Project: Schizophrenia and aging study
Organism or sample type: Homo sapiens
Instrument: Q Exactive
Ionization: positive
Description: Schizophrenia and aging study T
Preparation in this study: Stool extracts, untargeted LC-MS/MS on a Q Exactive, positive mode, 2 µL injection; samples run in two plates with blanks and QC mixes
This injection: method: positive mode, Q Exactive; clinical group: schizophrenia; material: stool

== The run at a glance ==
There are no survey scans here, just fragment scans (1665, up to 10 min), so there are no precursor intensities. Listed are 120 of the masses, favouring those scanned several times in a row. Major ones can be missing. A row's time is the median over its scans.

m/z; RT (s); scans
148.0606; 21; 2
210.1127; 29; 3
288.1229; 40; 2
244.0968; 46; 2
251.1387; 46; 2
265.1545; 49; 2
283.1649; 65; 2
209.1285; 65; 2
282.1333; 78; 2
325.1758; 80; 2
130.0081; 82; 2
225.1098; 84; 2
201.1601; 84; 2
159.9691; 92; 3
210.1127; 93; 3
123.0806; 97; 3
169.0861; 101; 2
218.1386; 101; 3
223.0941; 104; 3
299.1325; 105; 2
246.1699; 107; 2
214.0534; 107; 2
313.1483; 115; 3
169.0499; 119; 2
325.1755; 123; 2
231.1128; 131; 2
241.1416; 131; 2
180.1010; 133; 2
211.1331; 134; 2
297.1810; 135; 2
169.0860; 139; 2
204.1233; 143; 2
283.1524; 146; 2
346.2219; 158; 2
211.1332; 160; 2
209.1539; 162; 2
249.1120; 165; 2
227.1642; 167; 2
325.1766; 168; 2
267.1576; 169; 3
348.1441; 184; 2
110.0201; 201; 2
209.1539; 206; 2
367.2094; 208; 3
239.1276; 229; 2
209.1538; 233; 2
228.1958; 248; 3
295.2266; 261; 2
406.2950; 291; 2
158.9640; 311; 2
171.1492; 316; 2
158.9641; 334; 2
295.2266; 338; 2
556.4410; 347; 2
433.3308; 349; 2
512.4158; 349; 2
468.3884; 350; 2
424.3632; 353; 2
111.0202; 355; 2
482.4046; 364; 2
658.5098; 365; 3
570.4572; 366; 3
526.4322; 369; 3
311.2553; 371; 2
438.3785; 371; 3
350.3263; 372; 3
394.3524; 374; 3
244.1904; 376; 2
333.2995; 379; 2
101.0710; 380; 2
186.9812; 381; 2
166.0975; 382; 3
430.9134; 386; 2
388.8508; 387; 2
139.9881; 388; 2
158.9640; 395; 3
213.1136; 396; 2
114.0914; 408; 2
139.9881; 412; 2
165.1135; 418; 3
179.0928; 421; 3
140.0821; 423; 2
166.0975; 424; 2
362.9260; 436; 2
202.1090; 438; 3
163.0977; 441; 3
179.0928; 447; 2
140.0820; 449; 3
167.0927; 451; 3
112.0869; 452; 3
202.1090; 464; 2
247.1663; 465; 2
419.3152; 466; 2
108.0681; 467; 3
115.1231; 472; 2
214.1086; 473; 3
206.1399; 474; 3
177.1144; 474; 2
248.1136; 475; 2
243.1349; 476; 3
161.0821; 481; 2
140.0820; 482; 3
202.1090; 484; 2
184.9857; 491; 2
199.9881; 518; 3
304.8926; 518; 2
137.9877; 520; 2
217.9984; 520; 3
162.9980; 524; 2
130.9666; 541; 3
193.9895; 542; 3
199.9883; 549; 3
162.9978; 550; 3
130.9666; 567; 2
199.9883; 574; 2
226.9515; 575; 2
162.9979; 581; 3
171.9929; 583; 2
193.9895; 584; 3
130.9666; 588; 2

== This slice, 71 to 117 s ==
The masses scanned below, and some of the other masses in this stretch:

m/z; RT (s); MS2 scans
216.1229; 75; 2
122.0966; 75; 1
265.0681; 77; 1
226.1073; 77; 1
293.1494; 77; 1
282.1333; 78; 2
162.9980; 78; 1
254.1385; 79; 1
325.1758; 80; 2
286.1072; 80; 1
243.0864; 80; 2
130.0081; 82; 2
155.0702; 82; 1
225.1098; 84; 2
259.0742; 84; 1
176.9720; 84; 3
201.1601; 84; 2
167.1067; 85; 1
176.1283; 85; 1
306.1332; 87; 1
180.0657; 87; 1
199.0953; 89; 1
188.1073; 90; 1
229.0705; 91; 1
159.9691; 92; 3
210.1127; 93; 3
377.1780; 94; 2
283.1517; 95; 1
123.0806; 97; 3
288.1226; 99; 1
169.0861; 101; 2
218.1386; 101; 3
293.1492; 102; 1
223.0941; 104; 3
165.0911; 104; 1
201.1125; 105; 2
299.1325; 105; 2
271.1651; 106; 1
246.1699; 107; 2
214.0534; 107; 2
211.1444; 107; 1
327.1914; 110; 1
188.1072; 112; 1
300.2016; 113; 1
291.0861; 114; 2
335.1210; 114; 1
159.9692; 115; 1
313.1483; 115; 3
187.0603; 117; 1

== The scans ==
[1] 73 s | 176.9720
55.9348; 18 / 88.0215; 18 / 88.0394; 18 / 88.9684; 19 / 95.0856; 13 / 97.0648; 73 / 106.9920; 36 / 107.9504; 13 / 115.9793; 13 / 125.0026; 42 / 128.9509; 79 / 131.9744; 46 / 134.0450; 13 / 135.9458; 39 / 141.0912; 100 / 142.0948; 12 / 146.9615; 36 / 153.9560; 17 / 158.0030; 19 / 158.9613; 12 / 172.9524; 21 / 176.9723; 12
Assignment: Likely inorganic or metal-containing ion. (p = 0.80)

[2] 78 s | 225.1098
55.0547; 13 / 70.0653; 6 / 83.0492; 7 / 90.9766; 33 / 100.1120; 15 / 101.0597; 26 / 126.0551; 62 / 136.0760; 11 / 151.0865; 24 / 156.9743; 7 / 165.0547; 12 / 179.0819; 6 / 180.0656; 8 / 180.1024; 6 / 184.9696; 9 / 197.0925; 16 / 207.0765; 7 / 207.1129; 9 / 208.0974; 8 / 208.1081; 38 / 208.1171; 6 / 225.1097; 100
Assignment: Ion formula probably C10H18NaO4+. A better scan would help confirm this.

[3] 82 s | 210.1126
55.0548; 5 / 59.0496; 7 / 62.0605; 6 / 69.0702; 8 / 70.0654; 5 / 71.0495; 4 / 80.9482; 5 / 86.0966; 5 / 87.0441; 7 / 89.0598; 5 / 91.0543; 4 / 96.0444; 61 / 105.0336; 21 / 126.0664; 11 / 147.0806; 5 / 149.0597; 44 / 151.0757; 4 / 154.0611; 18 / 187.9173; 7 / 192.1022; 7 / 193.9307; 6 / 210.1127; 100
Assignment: Composition C11H16NO3+; not identified further. (p = 0.96).
Possible structures for C11H15NO3 [M+H]+ (probability): N,N-bis(2-hydroxyethyl)benzamide, O=C(c1ccccc1)N(CCO)CCO: 21% | other: 79%

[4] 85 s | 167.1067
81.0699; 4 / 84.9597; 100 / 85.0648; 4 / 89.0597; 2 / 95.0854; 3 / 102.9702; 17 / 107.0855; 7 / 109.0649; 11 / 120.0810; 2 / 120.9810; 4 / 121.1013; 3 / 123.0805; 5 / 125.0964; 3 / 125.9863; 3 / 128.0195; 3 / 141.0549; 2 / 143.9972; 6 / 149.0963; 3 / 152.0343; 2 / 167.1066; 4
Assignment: Ion C10H15O2+, likely [M+H]+ of C10H14O2; structure open. Much of the strong signal is not assigned to this ion.

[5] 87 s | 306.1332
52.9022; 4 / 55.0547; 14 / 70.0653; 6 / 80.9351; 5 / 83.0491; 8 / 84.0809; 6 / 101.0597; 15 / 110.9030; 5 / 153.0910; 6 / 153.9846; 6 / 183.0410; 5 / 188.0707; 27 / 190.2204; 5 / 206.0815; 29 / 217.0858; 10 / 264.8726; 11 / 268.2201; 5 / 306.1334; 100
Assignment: Ion formula probably C16H20NO5+. A better scan would help confirm this. (p = 0.81)

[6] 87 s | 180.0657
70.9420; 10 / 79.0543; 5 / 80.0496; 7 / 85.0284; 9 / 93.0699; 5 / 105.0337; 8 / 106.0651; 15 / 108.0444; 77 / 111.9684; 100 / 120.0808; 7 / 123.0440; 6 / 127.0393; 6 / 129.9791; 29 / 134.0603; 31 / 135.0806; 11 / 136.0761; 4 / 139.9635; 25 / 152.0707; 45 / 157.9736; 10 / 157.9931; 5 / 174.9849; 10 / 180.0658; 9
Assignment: Precursor loses CO to 152.0707, CH2O2 to 134.0603, C2H2O3 to 106.0651. Composition C9H10NO3+; not identified further. Much of the strong signal is not assigned to this ion.

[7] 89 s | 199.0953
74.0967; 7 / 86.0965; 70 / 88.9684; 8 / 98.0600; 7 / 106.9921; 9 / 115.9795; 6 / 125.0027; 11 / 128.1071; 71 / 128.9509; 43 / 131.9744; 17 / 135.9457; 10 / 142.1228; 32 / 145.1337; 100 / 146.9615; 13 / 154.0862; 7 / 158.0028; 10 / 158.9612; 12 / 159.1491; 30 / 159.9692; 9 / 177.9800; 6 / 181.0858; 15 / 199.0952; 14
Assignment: Precursor loses H2O to 181.0858. Low-mass fragments fit 154.0862 C8H12NO2+. Formula: undetermined. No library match.

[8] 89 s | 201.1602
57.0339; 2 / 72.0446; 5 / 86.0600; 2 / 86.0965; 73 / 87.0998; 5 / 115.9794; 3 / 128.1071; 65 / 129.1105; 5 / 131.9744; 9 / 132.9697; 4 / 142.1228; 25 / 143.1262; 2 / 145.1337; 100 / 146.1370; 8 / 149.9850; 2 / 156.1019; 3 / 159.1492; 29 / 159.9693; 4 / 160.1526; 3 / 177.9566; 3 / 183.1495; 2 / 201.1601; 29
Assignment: [M+H]+ of C10H20N2O2; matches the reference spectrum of CCC(=O)NCCCCCNC(C)=O.

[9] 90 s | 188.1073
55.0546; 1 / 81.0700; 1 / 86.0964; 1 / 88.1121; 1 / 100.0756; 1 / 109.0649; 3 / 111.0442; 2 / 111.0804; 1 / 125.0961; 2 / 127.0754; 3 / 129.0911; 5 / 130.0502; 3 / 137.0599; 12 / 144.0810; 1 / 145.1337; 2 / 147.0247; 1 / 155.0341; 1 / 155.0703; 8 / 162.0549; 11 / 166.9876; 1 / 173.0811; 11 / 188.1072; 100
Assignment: Low-mass fragments fit 144.0810 C10H10N+, 109.0649 C7H9O+, 81.0700 C6H9+, 55.0546 C4H7+. Formula: undetermined. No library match.

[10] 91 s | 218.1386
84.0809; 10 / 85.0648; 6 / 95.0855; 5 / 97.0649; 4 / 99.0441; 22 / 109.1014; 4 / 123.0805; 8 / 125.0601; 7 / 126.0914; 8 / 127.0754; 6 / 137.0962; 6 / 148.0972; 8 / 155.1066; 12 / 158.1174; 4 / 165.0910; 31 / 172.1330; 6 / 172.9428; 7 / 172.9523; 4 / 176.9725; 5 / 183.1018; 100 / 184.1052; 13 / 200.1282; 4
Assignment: Composition C10H20NO4+; not identified further. (p = 1.00)

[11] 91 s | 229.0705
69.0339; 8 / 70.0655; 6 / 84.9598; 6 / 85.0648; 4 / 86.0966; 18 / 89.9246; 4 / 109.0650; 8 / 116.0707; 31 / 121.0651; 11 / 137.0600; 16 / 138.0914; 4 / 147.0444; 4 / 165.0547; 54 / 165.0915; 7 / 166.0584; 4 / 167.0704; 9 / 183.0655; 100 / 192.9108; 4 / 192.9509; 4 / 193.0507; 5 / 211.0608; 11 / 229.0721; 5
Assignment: Precursor loses H2O to 211.0608, CH2O2 to 183.0655, CH2O2 + H2O to 165.0547. Low-mass fragments fit 137.0600 C8H9O2+, 121.0651 C8H9O+, 109.0650 C7H9O+, 70.0655 C4H8N+, 69.0339 C4H5O+. Formula: undetermined. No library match.

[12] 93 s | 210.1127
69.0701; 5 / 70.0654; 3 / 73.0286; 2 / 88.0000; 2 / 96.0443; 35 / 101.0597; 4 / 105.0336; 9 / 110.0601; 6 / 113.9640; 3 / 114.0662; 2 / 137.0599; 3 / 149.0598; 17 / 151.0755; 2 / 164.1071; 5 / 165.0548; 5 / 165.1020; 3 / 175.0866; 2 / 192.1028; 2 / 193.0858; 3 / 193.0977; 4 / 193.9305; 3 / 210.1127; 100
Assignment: Composition C11H16NO3+; not identified further. (p = 0.93)

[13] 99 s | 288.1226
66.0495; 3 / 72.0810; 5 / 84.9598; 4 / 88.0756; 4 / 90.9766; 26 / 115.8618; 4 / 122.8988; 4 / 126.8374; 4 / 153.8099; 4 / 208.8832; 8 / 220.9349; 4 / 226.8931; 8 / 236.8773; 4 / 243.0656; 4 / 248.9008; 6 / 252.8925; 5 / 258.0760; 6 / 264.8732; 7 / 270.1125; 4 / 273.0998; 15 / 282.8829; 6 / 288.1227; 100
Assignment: Precursor loses H2O to 270.1125, C2H7N to 243.0656. Composition C16H18NO4+; not identified further. A better scan would help confirm this.

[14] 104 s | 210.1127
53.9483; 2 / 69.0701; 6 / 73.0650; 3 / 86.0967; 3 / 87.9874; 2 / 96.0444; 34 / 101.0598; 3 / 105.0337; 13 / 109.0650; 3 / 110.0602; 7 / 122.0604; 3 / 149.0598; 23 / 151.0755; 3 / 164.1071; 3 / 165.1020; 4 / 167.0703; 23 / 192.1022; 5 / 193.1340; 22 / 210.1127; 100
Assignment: Composition C11H16NO3+; not identified further. (p = 0.98)

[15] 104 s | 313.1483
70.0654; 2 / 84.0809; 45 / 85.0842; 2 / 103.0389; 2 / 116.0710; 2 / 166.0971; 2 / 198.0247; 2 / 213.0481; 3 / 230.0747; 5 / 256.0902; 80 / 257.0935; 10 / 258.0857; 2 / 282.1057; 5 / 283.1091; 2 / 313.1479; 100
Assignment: olanzapine, C17H20N4S, [M+H]+, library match (level 2). SMILES Cc1cc2c(s1)Nc1ccccc1N=C2N1CCN(C)CC1 The isomer Cc1cc2c(s1)=Nc1ccccc1NC=2N1CCN(C)CC1 fits about as well.

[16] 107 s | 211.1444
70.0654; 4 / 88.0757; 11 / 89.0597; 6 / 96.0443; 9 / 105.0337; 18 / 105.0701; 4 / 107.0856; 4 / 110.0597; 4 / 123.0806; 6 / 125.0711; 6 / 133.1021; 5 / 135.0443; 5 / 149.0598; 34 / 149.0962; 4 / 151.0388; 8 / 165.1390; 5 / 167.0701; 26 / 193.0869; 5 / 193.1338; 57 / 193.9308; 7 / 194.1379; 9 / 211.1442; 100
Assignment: Composition C11H19N2O2+; not identified further. (p = 0.94)

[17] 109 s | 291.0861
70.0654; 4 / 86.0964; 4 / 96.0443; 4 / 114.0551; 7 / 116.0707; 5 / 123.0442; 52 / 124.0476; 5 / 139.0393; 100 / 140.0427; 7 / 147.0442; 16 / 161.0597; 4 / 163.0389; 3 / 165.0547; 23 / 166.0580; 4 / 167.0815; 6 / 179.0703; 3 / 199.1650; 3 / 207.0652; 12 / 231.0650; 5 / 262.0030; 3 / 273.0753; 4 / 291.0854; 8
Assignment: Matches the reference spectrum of epicatechin. Formula C15H14O6, ion [M+H]+, structure c1cc(C2Oc3cc(O)cc(O)c3CC2O)cc(O)c1O. The spectrum does not separate it from 3`,4,4`,5,7-Pentahydroxyflavan (Oc1cc(O)c2c(c1)OC(c1ccc(O)c(O)c1)CC2O).

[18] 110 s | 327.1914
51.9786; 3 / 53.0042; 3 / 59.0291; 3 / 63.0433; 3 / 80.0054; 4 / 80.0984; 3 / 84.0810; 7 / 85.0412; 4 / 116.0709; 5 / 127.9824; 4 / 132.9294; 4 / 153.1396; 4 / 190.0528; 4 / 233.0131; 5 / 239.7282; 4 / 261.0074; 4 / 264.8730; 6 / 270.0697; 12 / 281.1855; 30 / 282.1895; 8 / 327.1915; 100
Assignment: Precursor loses CH2O2 to 281.1855. Ion formula probably C16H27N2O5+. This spectrum alone may not be enough to confirm it.

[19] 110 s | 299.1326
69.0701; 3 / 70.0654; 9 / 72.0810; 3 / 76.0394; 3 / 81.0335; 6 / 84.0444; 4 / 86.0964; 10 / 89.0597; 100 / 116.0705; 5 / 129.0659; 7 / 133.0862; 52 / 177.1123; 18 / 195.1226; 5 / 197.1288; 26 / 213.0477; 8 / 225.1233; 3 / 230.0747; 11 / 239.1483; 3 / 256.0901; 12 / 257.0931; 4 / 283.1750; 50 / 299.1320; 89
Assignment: Ion formula probably C16H19N4S+. A better scan would help confirm this. Much of the strong signal is not assigned to this ion.

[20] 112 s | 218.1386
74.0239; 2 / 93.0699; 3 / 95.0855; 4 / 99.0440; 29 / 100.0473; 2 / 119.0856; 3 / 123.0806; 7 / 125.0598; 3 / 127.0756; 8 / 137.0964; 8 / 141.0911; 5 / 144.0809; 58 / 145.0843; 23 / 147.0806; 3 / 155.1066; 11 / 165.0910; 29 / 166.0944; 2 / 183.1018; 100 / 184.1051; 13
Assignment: Ion C10H20NO4+, likely [M+NH4]+ of C10H16O4; structure open. (p = 0.95).
Possible structures for C10H16O4 [M+NH4]+ (probability): 6,9-dioxo-decanoic acid, CC(=O)CCC(=O)CCCCC(=O)O: 44% | other: 56%

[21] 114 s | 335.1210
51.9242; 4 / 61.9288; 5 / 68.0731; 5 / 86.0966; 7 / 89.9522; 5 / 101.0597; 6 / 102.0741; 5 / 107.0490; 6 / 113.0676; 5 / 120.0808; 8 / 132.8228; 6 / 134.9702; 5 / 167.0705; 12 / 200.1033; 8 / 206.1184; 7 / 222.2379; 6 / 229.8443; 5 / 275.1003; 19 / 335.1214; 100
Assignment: Precursor loses C2H4O2 to 275.1003. Ion formula probably C14H20N2NaO6+. Another ion of the same compound would help confirm this. (p = 0.56)

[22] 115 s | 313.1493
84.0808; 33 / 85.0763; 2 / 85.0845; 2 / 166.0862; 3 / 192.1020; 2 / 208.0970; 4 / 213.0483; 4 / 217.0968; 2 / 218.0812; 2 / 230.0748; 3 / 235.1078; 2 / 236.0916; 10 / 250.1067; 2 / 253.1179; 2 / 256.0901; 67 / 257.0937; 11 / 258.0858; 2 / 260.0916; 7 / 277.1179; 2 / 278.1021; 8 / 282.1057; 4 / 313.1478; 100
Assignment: Ion formula probably C17H21N4S+. A better scan would help confirm this. (p = 0.71).
Possible structures for C17H20N4S [M+H]+ (probability): olanzapine, Cc1cc2c(s1)Nc1ccccc1N=C2N1CCN(C)CC1: 43% | other: 57%

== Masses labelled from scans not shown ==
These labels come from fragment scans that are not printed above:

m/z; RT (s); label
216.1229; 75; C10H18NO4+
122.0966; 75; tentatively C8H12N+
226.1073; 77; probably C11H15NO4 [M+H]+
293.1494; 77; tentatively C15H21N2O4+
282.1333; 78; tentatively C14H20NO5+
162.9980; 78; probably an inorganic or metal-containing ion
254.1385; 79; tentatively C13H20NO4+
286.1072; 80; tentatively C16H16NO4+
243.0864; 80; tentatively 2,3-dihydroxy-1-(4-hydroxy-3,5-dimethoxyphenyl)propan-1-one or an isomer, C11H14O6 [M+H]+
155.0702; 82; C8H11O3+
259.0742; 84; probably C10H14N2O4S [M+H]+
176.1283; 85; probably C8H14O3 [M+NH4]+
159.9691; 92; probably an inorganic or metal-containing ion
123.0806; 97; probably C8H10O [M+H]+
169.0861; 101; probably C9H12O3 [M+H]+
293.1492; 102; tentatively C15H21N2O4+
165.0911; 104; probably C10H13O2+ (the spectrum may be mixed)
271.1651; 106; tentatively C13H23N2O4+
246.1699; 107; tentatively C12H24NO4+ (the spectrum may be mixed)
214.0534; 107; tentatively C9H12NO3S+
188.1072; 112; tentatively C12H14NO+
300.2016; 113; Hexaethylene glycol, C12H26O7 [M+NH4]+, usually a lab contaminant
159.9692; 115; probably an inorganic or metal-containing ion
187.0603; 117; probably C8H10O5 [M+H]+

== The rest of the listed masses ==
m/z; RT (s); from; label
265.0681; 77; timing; probably [M+Na]+ of the molecule that gives 243.0864 (C11H14O6)
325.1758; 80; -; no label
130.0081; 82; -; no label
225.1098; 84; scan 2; tentatively C10H18NaO4+
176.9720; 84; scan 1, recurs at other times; probably an inorganic or metal-containing ion (perhaps background, or a peak's tail)
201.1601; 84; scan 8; putatively CCC(=O)NCCCCCNC(C)=O, C10H20N2O2 [M+H]+
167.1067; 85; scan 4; probably C10H14O2 [M+H]+ (the spectrum may be mixed)
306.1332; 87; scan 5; tentatively C16H20NO5+
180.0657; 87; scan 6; probably C9H10NO3+ (the spectrum may be mixed)
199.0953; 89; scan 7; no label
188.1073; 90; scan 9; no label
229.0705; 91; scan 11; no label
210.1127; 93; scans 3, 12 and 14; C11H16NO3+
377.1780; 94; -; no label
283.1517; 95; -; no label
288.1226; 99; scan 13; probably C16H18NO4+
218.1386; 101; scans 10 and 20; probably C10H16O4 [M+NH4]+
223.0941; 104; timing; probably [M+Na]+ of the molecule that gives 218.1386 (C10H16O4)
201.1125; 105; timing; probably [M+H]+ of the molecule that gives 218.1386 (C10H16O4)
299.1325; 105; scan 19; tentatively C16H19N4S+ (the spectrum may be mixed)
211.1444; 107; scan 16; C11H19N2O2+
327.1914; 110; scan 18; tentatively C16H27N2O5+
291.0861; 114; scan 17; putatively epicatechin or an isomer, C15H14O6 [M+H]+
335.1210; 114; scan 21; tentatively C14H20N2NaO6+
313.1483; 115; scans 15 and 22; putatively olanzapine or an isomer, C17H20N4S [M+H]+

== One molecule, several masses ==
- At 80 s, 2 masses probably come from one molecule, tentatively 2,3-dihydroxy-1-(4-hydroxy-3,5-dimethoxyphenyl)propan-1-one or an isomer (C11H14O6): 243.0864 [M+H]+ and 265.0681 [M+Na]+.
- At 101 s, 3 masses probably come from one molecule, C10H16O4: 218.1386 [M+NH4]+, 201.1125 [M+H]+ and 223.0941 [M+Na]+.